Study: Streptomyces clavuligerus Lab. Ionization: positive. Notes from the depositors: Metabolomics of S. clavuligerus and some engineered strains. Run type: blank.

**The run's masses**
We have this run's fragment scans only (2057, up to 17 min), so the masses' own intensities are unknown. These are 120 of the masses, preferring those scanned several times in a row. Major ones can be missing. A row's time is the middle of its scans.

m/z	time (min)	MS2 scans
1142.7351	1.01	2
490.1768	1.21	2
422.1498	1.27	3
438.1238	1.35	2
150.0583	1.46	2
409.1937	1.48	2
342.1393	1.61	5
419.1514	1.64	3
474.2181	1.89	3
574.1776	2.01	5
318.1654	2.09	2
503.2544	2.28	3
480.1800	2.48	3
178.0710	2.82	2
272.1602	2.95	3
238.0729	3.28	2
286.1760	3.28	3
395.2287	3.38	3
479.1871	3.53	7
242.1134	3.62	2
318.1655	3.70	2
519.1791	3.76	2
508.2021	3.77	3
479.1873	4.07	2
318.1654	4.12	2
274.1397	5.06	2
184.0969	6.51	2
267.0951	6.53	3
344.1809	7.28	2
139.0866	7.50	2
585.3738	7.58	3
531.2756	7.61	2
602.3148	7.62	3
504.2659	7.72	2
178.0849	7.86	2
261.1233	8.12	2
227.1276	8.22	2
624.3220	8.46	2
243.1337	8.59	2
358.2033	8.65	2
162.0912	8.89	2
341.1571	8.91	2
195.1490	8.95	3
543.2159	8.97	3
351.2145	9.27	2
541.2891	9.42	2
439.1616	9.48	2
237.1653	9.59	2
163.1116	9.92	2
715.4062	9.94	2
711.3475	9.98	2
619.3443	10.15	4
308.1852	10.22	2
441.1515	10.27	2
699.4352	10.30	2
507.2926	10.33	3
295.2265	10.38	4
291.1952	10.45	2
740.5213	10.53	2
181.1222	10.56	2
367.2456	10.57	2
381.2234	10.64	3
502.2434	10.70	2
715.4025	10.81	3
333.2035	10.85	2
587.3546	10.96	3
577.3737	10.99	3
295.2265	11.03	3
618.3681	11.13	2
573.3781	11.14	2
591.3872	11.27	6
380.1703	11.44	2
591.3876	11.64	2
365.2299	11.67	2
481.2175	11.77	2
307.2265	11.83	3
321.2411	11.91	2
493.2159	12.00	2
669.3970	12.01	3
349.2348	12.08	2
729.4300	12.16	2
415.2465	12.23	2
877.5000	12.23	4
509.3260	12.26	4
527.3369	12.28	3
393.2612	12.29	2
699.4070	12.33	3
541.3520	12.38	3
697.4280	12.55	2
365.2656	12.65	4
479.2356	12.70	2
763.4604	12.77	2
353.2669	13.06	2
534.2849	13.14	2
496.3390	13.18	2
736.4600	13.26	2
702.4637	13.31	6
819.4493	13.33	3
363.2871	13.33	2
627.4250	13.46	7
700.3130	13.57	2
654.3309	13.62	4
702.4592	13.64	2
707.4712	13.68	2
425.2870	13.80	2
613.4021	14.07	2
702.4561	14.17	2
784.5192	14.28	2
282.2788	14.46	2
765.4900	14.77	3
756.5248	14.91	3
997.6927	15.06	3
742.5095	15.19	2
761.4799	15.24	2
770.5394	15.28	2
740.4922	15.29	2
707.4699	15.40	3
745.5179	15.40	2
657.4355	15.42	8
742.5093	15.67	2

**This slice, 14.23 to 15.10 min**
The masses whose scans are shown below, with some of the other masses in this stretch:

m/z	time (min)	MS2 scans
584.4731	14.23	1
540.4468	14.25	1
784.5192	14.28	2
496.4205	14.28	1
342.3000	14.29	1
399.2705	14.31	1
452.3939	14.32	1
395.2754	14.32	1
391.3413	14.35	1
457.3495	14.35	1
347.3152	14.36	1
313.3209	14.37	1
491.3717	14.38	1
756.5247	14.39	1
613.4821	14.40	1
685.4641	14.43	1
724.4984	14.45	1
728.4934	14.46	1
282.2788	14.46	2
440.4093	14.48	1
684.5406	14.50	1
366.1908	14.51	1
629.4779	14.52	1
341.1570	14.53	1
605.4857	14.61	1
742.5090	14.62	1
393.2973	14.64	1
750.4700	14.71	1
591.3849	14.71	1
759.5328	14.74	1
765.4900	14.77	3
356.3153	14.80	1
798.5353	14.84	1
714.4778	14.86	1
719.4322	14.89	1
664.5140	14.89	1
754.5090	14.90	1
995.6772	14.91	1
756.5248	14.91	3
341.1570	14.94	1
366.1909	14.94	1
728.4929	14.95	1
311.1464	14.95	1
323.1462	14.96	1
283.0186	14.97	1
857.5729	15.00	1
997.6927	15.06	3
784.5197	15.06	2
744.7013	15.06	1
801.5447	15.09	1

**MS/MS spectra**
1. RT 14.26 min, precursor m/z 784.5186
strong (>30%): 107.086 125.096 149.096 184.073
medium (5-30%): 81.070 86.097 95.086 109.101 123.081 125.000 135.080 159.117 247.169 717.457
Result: Low-mass fragments fit 159.117 C12H15+, 149.096 C10H13O+, 135.080 C9H11O+, 125.096 C8H13O+, 123.081 C8H11O+, 109.101 C8H13+, 107.086 C8H11+, 95.086 C7H11+, 86.097 C5H12N+, 81.070 C6H9+. No formula scored well. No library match.

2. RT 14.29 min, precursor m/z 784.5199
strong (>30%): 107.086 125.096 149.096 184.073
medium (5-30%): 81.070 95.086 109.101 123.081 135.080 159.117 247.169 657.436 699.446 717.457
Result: Low-mass fragments fit 159.117 C12H15+, 149.096 C10H13O+, 135.080 C9H11O+, 125.096 C8H13O+, 123.081 C8H11O+, 109.101 C8H13+, 107.086 C8H11+, 95.086 C7H11+, 81.070 C6H9+. No formula scored well. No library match.

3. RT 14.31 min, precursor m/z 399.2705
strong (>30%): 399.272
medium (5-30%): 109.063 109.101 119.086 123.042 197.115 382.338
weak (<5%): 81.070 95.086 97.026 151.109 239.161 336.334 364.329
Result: Low-mass fragments fit 119.086 C9H11+, 109.101 C8H13+, 95.086 C7H11+, 81.070 C6H9+. No formula scored well. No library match.

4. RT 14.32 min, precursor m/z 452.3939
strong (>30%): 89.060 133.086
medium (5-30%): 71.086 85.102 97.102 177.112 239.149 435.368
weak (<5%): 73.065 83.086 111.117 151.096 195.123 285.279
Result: Likely CCCCCCCCCCCCCCOCCOCCOCCOCCOCCO or a close isomer (C24H50O6, [M+NH4]+). (p = 0.72). Class: Organooxygen compounds.
Fragment ions: m/z 71.086 C5H11+ | m/z 85.102 C6H13+ | m/z 97.102 C7H13+ | m/z 239.149 C10H23O6+ | m/z 435.368 C24H51O6+

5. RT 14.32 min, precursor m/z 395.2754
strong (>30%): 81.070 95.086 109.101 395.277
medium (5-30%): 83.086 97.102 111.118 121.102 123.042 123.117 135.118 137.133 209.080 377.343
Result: Low-mass fragments fit 137.133 C10H17+, 123.117 C9H15+, 121.102 C9H13+, 111.118 C8H15+, 109.101 C8H13+, 95.086 C7H11+, 83.086 C6H11+, 81.070 C6H9+. Ranked ion formulas (unconfirmed): C18H39N2O7+, score 0.12. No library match.

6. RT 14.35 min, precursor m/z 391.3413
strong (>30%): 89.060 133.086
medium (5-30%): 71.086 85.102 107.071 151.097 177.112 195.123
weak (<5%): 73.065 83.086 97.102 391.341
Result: Tentatively 2-[2-[2-(2-tetradecoxyethoxy)ethoxy]ethoxy]ethanol, CCCCCCCCCCCCCCOCCOCCOCCOCCO or a related isomer (C22H46O5, [M+H]+). (p = 0.64). Class: Organooxygen compounds.
Fragment ions: m/z 71.086 C5H11+ | m/z 85.102 C6H13+ | m/z 107.071 C4H11O3+ | m/z 151.097 C6H15O4+ | m/z 195.123 C8H19O5+ | m/z 391.341 C22H47O5+ (precursor)

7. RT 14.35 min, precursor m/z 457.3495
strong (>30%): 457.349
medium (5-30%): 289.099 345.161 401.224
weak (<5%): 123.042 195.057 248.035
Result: Appears at about the same time as scan 4, and together they fit one molecule, C24H50O6, as [M+NH4]+ there and [M+Na]+ here. The ion is then C24H50NaO6+.

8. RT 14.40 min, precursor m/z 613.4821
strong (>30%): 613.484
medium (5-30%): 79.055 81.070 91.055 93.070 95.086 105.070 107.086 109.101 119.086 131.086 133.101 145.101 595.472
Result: Ion C39H65O5+, likely [M+H]+ of C39H64O5; structure open. (p = 0.93). Class: Glycerolipids.
Fragment ions: m/z 79.055 C6H7+ | m/z 81.070 C6H9+ | m/z 91.055 C7H7+ | m/z 93.070 C7H9+ | m/z 95.086 C7H11+ | m/z 105.070 C8H9+ | m/z 107.086 C8H11+ | m/z 109.101 C8H13+ | m/z 119.086 C9H11+ | m/z 131.086 C10H11+ | m/z 133.101 C10H13+ | m/z 145.101 C11H13+ | m/z 595.472 C39H63O4+ | m/z 613.484 C39H65O5+ (precursor)

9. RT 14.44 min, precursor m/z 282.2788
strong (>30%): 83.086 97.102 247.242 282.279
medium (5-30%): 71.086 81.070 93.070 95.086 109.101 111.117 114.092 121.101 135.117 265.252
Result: Tentatively the lipid FA 18:1 amide (C18H35NO, [M+H]+). (p = 0.52).
Fragment ions: m/z 71.086 C5H11+ | m/z 81.070 C6H9+ | m/z 83.086 C6H11+ | m/z 93.070 C7H9+ | m/z 95.086 C7H11+ | m/z 97.102 C7H13+ | m/z 109.101 C8H13+ | m/z 111.117 C8H15+ | m/z 114.092 C6H12NO+ | m/z 121.101 C9H13+ | m/z 135.117 C10H15+ | m/z 247.242 C18H31+ | m/z 265.252 C18H33O+ | m/z 282.279 C18H36NO+ (precursor)

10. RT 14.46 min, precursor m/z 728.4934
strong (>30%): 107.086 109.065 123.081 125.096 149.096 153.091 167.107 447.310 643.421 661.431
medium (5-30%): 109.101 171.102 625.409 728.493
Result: Ion C39H70NO11+, likely [M+NH4]+ of C39H66O11; structure open. (p = 0.99).
Fragment ions: m/z 107.086 C8H11+ | m/z 109.065 C7H9O+ | m/z 109.101 C8H13+ | m/z 123.081 C8H11O+ | m/z 125.096 C8H13O+ | m/z 149.096 C10H13O+ | m/z 153.091 C9H13O2+ | m/z 167.107 C10H15O2+ | m/z 171.102 C9H15O3+ | m/z 447.310 C27H43O5+ | m/z 625.409 C38H57O7+ | m/z 643.421 C38H59O8+ | m/z 661.431 C38H61O9+ | m/z 728.493 C39H70NO11+ (precursor)
Possible structures for C39H66O11 [M+NH4]+ (probability): O-Demethylabierixin, CC(=CC(C)C(=O)O)CCC(O)CC1CC(O)C(C)C2(O1)OC(C)(C1CCC(C)(C3OC(C4OC(O)(CO)C(C)CC4C)CC3C)O1)CC2C (0.05) | C=CCOC(=O)C(C)C(OC)C(C)C1OC2(CCC(C)(C3CCC(CC)(C4OC(C5OC(O)(CO)C(C)CC5C)CC4C)O3)O2)CC(O)C1C (0.04) | CC1CC(C)C(O)(CO)OC1C1CC(C)C(C2(C)CCC(C3(C)CC(C)C4(OC(CC5CCC(C)C(C(C)C(=O)O)O5)CC(O)C4C)O3)O2)O1 (in silico) (0.03) | not listed (0.88)

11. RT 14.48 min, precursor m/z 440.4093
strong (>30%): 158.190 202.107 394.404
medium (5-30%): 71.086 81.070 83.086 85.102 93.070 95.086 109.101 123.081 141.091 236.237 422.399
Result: Ion C27H54NO3+, likely [M+H]+ of C27H53NO3; structure open. (p = 0.97). Class: Fatty Acyls.
Fragment ions: m/z 71.086 C5H11+ | m/z 81.070 C6H9+ | m/z 83.086 C6H11+ | m/z 85.102 C6H13+ | m/z 93.070 C7H9+ | m/z 95.086 C7H11+ | m/z 109.101 C8H13+ | m/z 123.081 C8H11O+ | m/z 141.091 C8H13O2+ | m/z 158.190 C10H24N+ | m/z 236.237 C16H30N+ | m/z 394.404 C26H52NO+ | m/z 422.399 C27H52NO2+

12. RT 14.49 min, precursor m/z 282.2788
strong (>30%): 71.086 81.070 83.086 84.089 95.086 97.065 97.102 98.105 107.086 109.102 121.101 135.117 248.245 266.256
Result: The ion is C18H36NO+. (p = 0.98).
Fragment ions: m/z 71.086 C5H11+ | m/z 81.070 C6H9+ | m/z 83.086 C6H11+ | m/z 95.086 C7H11+ | m/z 97.065 C6H9O+ | m/z 97.102 C7H13+ | m/z 107.086 C8H11+ | m/z 109.102 C8H13+ | m/z 121.101 C9H13+ | m/z 135.117 C10H15+

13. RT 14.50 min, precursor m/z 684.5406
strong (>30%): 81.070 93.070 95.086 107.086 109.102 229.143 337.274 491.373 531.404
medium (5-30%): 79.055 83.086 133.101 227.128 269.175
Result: Ranked ion formulas (unconfirmed): C39H74NO8+, score 0.75. If right, neutral C39H73NO8, [M+H]+. Under C39H74NO8+: assigned product ions: 337.274 C21H37O3+, 269.175 C15H25O4+, 229.143 C12H21O4+, 227.128 C12H19O4+, 133.101 C10H13+, 109.102 C8H13+, 107.086 C8H11+, 95.086 C7H11+, 93.070 C7H9+, 83.086 C6H11+, 81.070 C6H9+, 79.055 C6H7+. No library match.

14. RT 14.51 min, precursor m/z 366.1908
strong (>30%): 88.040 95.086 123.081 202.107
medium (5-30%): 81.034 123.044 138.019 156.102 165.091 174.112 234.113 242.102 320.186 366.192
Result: Ion C19H28NO6+, likely [M+H]+ of C19H27NO6; structure open. (p = 0.97).
Fragment ions: m/z 81.034 C5H5O+ | m/z 88.040 C3H6NO2+ | m/z 95.086 C7H11+ | m/z 123.044 C7H7O2+ | m/z 123.081 C8H11O+ | m/z 138.019 C6H4NO3+ | m/z 156.102 C8H14NO2+ | m/z 165.091 C10H13O2+ | m/z 174.112 C8H16NO3+ | m/z 202.107 C9H16NO4+ | m/z 234.113 C13H16NO3+ | m/z 242.102 C11H16NO5+ | m/z 320.186 C18H26NO4+ | m/z 366.192 C19H28NO6+ (precursor)
Possible structures for C19H27NO6 [M+H]+ (probability): Harzianic acid, CCCC=CC=CC(O)=C1C(=O)C(CC(O)(C(=O)O)C(C)C)N(C)C1=O (0.33) | not listed (0.67)

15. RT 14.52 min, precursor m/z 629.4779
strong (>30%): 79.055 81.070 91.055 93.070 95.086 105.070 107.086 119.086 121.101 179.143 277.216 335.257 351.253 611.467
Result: Tentative composition C39H65O6+.
Fragment ions: m/z 79.055 C6H7+ | m/z 81.070 C6H9+ | m/z 91.055 C7H7+ | m/z 93.070 C7H9+ | m/z 95.086 C7H11+ | m/z 105.070 C8H9+ | m/z 107.086 C8H11+ | m/z 119.086 C9H11+ | m/z 121.101 C9H13+ | m/z 179.143 C12H19O+ | m/z 277.216 C18H29O2+ | m/z 335.257 C21H35O3+ | m/z 351.253 C21H35O4+ | m/z 611.467 C39H63O5+

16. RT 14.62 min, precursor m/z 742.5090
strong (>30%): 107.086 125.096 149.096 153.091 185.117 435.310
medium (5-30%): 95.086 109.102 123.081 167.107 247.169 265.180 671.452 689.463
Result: Nigericin, COC1CC(CC2CCC(C)C(C(C)C(=O)O)O2)OC2(OC(C)(C3CCC(C)(C4OC(C5OC(O)(CO)C(C)CC5C)CC4C)O3)CC2C)C1C or a close isomer (C40H68O11, [M+NH4]+). (p = 0.93).
Fragment ions: m/z 95.086 C7H11+ | m/z 107.086 C8H11+ | m/z 109.102 C8H13+ | m/z 123.081 C8H11O+ | m/z 125.096 C8H13O+ | m/z 149.096 C10H13O+ | m/z 153.091 C9H13O2+ | m/z 167.107 C10H15O2+ | m/z 185.117 C10H17O3+ | m/z 247.169 C16H23O2+ | m/z 265.180 C16H25O3+ | m/z 435.310 C26H43O5+ | m/z 671.452 C40H63O8+ | m/z 689.463 C40H65O9+
Possible structures for C40H68O11 [M+NH4]+ (probability): Nigericin, COC1CC(CC2CCC(C)C(C(C)C(=O)O)O2)OC2(OC(C)(C3CCC(C)(C4OC(C5OC(O)(CO)C(C)CC5C)CC4C)O3)CC2C)C1C (0.20) | Abierixin, COC1CC(CC(O)CCC(C)C=C(C)C(=O)O)OC2(OC(C)(C3CCC(C)(C4OC(C5OC(O)(CO)C(C)CC5C)CC4C)O3)CC2C)C1C (0.06) | COC(=O)C(C)C1OC(CC2CC(O)C(C)C3(O2)OC(C)(C2CCC(C)(C4OC(C5OC(O)(CO)C(C)CC5C)CC4C)O2)CC3C)CCC1C (in silico) (0.04) | not listed (0.70)

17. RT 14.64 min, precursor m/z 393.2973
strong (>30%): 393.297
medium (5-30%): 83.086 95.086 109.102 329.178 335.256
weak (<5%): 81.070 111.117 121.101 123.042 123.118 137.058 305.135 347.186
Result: Tentative composition C22H42NaO4+. This spectrum alone may not be enough to confirm it. (p = 0.64).
Fragment ions: m/z 81.070 C6H9+ | m/z 83.086 C6H11+ | m/z 95.086 C7H11+ | m/z 109.102 C8H13+ | m/z 111.117 C8H15+ | m/z 121.101 C9H13+ | m/z 123.042 C5H8NaO2+ | m/z 123.118 C9H15+ | m/z 137.058 C6H10NaO2+ | m/z 335.256 C19H36NaO3+ | m/z 393.297 C22H42NaO4+ (precursor)

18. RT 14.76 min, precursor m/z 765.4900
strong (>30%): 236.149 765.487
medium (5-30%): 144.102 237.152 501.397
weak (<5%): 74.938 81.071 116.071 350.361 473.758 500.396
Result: Low-mass fragments fit 144.102 C7H14NO2+, 116.071 C5H10NO2+. No formula scored well. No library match.

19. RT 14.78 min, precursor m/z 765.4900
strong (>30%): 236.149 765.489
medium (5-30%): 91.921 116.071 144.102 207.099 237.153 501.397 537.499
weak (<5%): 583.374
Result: Low-mass fragments fit 144.102 C7H14NO2+, 116.071 C5H10NO2+. No formula scored well. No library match.

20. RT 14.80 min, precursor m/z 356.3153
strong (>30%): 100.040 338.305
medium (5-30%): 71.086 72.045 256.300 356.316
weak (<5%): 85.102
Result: The ion is C21H42NO3+. (p = 0.96).
Fragment ions: m/z 71.086 C5H11+ | m/z 72.045 C3H6NO+ | m/z 85.102 C6H13+ | m/z 100.040 C4H6NO2+ | m/z 256.300 C17H38N+ | m/z 338.305 C21H40NO2+ | m/z 356.316 C21H42NO3+ (precursor)

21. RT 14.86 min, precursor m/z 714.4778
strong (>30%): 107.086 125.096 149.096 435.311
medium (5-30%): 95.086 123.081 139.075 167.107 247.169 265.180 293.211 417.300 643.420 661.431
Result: Ion C38H68NO11+, likely [M+NH4]+ of C38H64O11; structure open. (p = 1.00).
Fragment ions: m/z 95.086 C7H11+ | m/z 107.086 C8H11+ | m/z 123.081 C8H11O+ | m/z 125.096 C8H13O+ | m/z 139.075 C8H11O2+ | m/z 149.096 C10H13O+ | m/z 167.107 C10H15O2+ | m/z 247.169 C16H23O2+ | m/z 265.180 C16H25O3+ | m/z 293.211 C18H29O3+ | m/z 417.300 C26H41O4+ | m/z 435.311 C26H43O5+ | m/z 643.420 C38H59O8+ | m/z 661.431 C38H61O9+

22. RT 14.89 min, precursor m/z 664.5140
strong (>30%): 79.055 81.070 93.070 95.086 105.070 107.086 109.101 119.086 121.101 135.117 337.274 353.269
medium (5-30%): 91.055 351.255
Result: Tentative composition C39H70NO7+. (p = 0.52).
Fragment ions: m/z 79.055 C6H7+ | m/z 81.070 C6H9+ | m/z 91.055 C7H7+ | m/z 93.070 C7H9+ | m/z 95.086 C7H11+ | m/z 105.070 C8H9+ | m/z 107.086 C8H11+ | m/z 109.101 C8H13+ | m/z 119.086 C9H11+ | m/z 121.101 C9H13+ | m/z 135.117 C10H15+ | m/z 337.274 C21H37O3+ | m/z 351.255 C24H33NO+• | m/z 353.269 C21H37O4+

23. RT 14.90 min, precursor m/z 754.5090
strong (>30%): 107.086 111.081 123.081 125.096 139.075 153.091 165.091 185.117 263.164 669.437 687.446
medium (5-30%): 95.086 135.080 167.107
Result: Ion C41H72NO11+, likely [M+NH4]+ of C41H68O11; structure open. (p = 0.97).
Fragment ions: m/z 95.086 C7H11+ | m/z 107.086 C8H11+ | m/z 111.081 C7H11O+ | m/z 123.081 C8H11O+ | m/z 125.096 C8H13O+ | m/z 135.080 C9H11O+ | m/z 139.075 C8H11O2+ | m/z 153.091 C9H13O2+ | m/z 165.091 C10H13O2+ | m/z 167.107 C10H15O2+ | m/z 185.117 C10H17O3+ | m/z 263.164 C16H23O3+ | m/z 669.437 C40H61O8+ | m/z 687.446 C40H63O9+

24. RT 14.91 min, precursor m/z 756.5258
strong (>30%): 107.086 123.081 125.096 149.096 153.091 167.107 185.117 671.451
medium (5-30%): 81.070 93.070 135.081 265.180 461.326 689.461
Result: Ion C41H74NO11+, likely [M+NH4]+ of C41H70O11; structure open. (p = 1.00).
Fragment ions: m/z 81.070 C6H9+ | m/z 93.070 C7H9+ | m/z 107.086 C8H11+ | m/z 123.081 C8H11O+ | m/z 125.096 C8H13O+ | m/z 135.081 C9H11O+ | m/z 149.096 C10H13O+ | m/z 153.091 C9H13O2+ | m/z 167.107 C10H15O2+ | m/z 185.117 C10H17O3+ | m/z 265.180 C16H25O3+ | m/z 461.326 C28H45O5+ | m/z 671.451 C40H63O8+
Possible structures for C41H70O11 [M+NH4]+ (probability): COC1CC(CC2CCC(C)C(C(C)C(=O)O)O2)OC2(OC(C)(C3CCC(C)(C4OC(C5OC(CO)(OC)C(C)CC5C)CC4C)O3)CC2C)C1C (0.08) | COCC1(O)OC(C2CC(C)C(C3(C)CCC(C4(C)CC(C)C5(OC(CC6CCC(C)C(C(C)C(=O)O)O6)CC(OC)C5C)O4)O3)O2)C(C)CC1C (0.04) | COC(=O)C(C)C1OC(CC2CC(OC)C(C)C3(O2)OC(C)(C2CCC(C)(C4OC(C5OC(O)(CO)C(C)CC5C)CC4C)O2)CC3C)CCC1C (in silico) (0.04) | COC1CC(CC(O)CCC(C)C=C(C)C(=O)O)OC2(OC(C)(C3CCC(C)(C4OC(C5OC(OC)(OC)C(C)CC5C)CC4C)O3)CC2C)C1C (0.04) | not listed (0.80)

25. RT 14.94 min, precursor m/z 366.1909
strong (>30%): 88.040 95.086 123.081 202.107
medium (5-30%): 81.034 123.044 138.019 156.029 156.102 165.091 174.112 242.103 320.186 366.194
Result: Ion C19H28NO6+, likely [M+H]+ of C19H27NO6; structure open. (p = 0.96).
Fragment ions: m/z 81.034 C5H5O+ | m/z 88.040 C3H6NO2+ | m/z 95.086 C7H11+ | m/z 123.044 C7H7O2+ | m/z 123.081 C8H11O+ | m/z 138.019 C6H4NO3+ | m/z 156.029 C6H6NO4+ | m/z 156.102 C8H14NO2+ | m/z 165.091 C10H13O2+ | m/z 174.112 C8H16NO3+ | m/z 202.107 C9H16NO4+ | m/z 242.103 C11H16NO5+ | m/z 320.186 C18H26NO4+ | m/z 366.194 C19H28NO6+ (precursor)
Possible structures for C19H27NO6 [M+H]+ (probability): Harzianic acid, CCCC=CC=CC(O)=C1C(=O)C(CC(O)(C(=O)O)C(C)C)N(C)C1=O (0.33) | not listed (0.67)

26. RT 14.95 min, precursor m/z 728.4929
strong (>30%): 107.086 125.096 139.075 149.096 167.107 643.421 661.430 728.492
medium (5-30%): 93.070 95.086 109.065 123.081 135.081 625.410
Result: Ion C39H70NO11+, likely [M+NH4]+ of C39H66O11; structure open. (p = 0.98).
Fragment ions: m/z 93.070 C7H9+ | m/z 95.086 C7H11+ | m/z 107.086 C8H11+ | m/z 109.065 C7H9O+ | m/z 123.081 C8H11O+ | m/z 125.096 C8H13O+ | m/z 135.081 C9H11O+ | m/z 139.075 C8H11O2+ | m/z 149.096 C10H13O+ | m/z 167.107 C10H15O2+ | m/z 625.410 C38H57O7+ | m/z 643.421 C38H59O8+ | m/z 661.430 C38H61O9+ | m/z 728.492 C39H70NO11+ (precursor)

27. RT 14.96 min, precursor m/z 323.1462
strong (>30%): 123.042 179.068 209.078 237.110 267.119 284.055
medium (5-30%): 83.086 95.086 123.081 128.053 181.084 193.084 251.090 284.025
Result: Tentative composition C15H24NaO6+. This ion alone may not settle the call. (p = 0.90).
Fragment ions: m/z 83.086 C6H11+ | m/z 95.086 C7H11+ | m/z 123.042 C5H8NaO2+ | m/z 123.081 C8H11O+ | m/z 179.068 C8H12NaO3+ | m/z 181.084 C8H14NaO3+ | m/z 193.084 C9H14NaO3+ | m/z 209.078 C9H14NaO4+ | m/z 237.110 C11H18NaO4+ | m/z 251.090 C11H16NaO5+

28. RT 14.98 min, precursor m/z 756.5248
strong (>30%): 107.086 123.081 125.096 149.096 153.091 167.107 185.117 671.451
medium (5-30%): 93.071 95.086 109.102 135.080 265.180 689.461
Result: Ion C41H74NO11+, likely [M+NH4]+ of C41H70O11; structure open. (p = 0.99).
Fragment ions: m/z 93.071 C7H9+ | m/z 95.086 C7H11+ | m/z 107.086 C8H11+ | m/z 109.102 C8H13+ | m/z 123.081 C8H11O+ | m/z 125.096 C8H13O+ | m/z 135.080 C9H11O+ | m/z 149.096 C10H13O+ | m/z 153.091 C9H13O2+ | m/z 167.107 C10H15O2+ | m/z 185.117 C10H17O3+ | m/z 265.180 C16H25O3+ | m/z 671.451 C40H63O8+
Possible structures for C41H70O11 [M+NH4]+ (probability): COC1CC(CC2CCC(C)C(C(C)C(=O)O)O2)OC2(OC(C)(C3CCC(C)(C4OC(C5OC(CO)(OC)C(C)CC5C)CC4C)O3)CC2C)C1C (0.08) | COCC1(O)OC(C2CC(C)C(C3(C)CCC(C4(C)CC(C)C5(OC(CC6CCC(C)C(C(C)C(=O)O)O6)CC(OC)C5C)O4)O3)O2)C(C)CC1C (0.04) | COC(=O)C(C)C1OC(CC2CC(OC)C(C)C3(O2)OC(C)(C2CCC(C)(C4OC(C5OC(O)(CO)C(C)CC5C)CC4C)O2)CC3C)CCC1C (in silico) (0.04) | COC1CC(CC(O)CCC(C)C=C(C)C(=O)O)OC2(OC(C)(C3CCC(C)(C4OC(C5OC(OC)(OC)C(C)CC5C)CC4C)O3)CC2C)C1C (0.04) | not listed (0.80)

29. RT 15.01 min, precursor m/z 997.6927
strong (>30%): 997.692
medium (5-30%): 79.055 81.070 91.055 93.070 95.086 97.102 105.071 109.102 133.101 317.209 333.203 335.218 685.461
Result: Low-mass fragments fit 133.101 C10H13+, 109.102 C8H13+, 105.071 C8H9+, 97.102 C7H13+, 95.086 C7H11+, 93.070 C7H9+, 91.055 C7H7+, 81.070 C6H9+, 79.055 C6H7+. No formula scored well. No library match.

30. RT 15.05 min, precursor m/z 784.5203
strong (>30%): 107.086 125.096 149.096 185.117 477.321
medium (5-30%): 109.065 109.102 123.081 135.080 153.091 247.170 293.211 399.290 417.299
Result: Tentatively COC1CC(CC2CCC(C)C(C(C)C(=O)O)O2)OC2(OC(C)(C3CCC(C)(C4OC(C5OC(O)(COC(C)=O)C(C)CC5C)CC4C)O3)CC2C)C1C or a related isomer (C42H70O12, [M+NH4]+). (p = 0.52).
Fragment ions: m/z 107.086 C8H11+ | m/z 109.065 C7H9O+ | m/z 109.102 C8H13+ | m/z 123.081 C8H11O+ | m/z 125.096 C8H13O+ | m/z 135.080 C9H11O+ | m/z 149.096 C10H13O+ | m/z 153.091 C9H13O2+ | m/z 185.117 C10H17O3+ | m/z 247.170 C16H23O2+ | m/z 293.211 C18H29O3+ | m/z 399.290 C26H39O3+ | m/z 477.321 C28H45O6+
Possible structures for C42H70O12 [M+NH4]+ (probability): COC1CC(CC2CCC(C)C(C(C)C(=O)O)O2)OC2(OC(C)(C3CCC(C)(C4OC(C5OC(O)(COC(C)=O)C(C)CC5C)CC4C)O3)CC2C)C1C (0.23) | not listed (0.77)

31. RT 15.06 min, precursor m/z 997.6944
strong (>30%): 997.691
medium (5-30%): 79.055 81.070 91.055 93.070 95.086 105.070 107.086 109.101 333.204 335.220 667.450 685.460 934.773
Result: Low-mass fragments fit 109.101 C8H13+, 107.086 C8H11+, 105.070 C8H9+, 95.086 C7H11+, 93.070 C7H9+, 91.055 C7H7+, 81.070 C6H9+, 79.055 C6H7+. No formula scored well. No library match.

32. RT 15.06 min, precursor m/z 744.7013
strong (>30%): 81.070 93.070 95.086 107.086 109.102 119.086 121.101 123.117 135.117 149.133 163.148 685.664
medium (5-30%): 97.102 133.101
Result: Ranked ion formulas (unconfirmed): C52H90NO+, score 0.78. If right, neutral C52H86O, [M+NH4]+. Under C52H90NO+: fragments: 685.664 C50H85+, 163.148 C12H19+, 149.133 C11H17+, 135.117 C10H15+, 133.101 C10H13+, 123.117 C9H15+, 121.101 C9H13+, 119.086 C9H11+, 109.102 C8H13+, 107.086 C8H11+, 97.102 C7H13+, 95.086 C7H11+, 93.070 C7H9+, 81.070 C6H9+. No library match.

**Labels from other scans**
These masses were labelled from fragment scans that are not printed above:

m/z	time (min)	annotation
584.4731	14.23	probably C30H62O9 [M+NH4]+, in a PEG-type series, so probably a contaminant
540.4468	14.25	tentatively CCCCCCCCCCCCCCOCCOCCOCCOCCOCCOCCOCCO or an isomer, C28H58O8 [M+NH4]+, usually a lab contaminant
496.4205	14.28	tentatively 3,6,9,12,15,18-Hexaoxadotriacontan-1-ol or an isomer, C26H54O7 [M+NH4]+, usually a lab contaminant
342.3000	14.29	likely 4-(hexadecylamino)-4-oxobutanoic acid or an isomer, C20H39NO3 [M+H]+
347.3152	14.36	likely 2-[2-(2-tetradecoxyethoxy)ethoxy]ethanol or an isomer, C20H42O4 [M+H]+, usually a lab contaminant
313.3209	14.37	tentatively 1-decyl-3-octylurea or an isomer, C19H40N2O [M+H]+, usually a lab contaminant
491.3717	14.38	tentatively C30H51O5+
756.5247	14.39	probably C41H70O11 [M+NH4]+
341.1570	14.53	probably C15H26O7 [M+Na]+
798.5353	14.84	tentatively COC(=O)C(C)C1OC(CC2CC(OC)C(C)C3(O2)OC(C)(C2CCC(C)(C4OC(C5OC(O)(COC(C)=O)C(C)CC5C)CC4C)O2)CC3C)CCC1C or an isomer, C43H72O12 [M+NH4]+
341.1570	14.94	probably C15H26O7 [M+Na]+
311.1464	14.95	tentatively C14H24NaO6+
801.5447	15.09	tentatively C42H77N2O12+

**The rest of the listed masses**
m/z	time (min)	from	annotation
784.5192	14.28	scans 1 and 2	no label
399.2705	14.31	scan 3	no label
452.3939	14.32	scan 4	likely CCCCCCCCCCCCCCOCCOCCOCCOCCOCCO or an isomer, C24H50O6 [M+NH4]+, usually a lab contaminant
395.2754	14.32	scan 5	no label
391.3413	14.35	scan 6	tentatively 2-[2-[2-(2-tetradecoxyethoxy)ethoxy]ethoxy]ethanol or an isomer, C22H46O5 [M+H]+, usually a lab contaminant
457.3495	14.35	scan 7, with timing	probably [M+Na]+ of the molecule that gives 452.3939 (likely CCCCCCCCCCCCCCOCCOCCOCCOCCOCCO or an isomer), usually a lab contaminant
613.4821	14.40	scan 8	probably C39H64O5 [M+H]+
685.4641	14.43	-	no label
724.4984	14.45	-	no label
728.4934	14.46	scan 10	probably C39H66O11 [M+NH4]+
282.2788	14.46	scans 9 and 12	tentatively FA 18:1 amide, C18H35NO [M+H]+, usually a lab contaminant
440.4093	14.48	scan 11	probably C27H53NO3 [M+H]+
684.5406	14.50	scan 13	no label
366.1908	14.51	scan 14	probably C19H27NO6 [M+H]+
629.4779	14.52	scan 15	tentatively C39H65O6+
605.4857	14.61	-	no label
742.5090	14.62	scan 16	Nigericin or an isomer, C40H68O11 [M+NH4]+
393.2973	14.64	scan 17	tentatively C22H42NaO4+
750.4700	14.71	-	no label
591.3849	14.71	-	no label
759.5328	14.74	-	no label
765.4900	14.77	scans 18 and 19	no label
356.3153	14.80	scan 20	C21H42NO3+
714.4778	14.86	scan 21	probably C38H64O11 [M+NH4]+
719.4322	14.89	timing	probably [M+Na]+ of the molecule that gives 714.4778 (C38H64O11)
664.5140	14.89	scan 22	tentatively C39H70NO7+
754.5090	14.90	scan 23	probably C41H68O11 [M+NH4]+
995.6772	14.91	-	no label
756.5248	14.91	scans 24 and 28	probably C41H70O11 [M+NH4]+
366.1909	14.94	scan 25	probably C19H27NO6 [M+H]+
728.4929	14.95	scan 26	probably C39H66O11 [M+NH4]+
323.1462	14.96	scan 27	tentatively C15H24NaO6+
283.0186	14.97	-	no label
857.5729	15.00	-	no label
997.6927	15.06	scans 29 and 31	no label
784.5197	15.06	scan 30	tentatively COC1CC(CC2CCC(C)C(C(C)C(=O)O)O2)OC2(OC(C)(C3CCC(C)(C4OC(C5OC(O)(COC(C)=O)C(C)CC5C)CC4C)O3)CC2C)C1C or an isomer, C42H70O12 [M+NH4]+
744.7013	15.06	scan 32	no label

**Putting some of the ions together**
- At 14.32 min, 2 masses probably come from one molecule, likely CCCCCCCCCCCCCCOCCOCCOCCOCCOCCO or an isomer (C24H50O6), usually a lab contaminant: 452.3939 [M+NH4]+ and 457.3495 [M+Na]+.
- At 14.86 min, 2 masses probably come from one molecule, C38H64O11: 714.4778 [M+NH4]+ and 719.4322 [M+Na]+.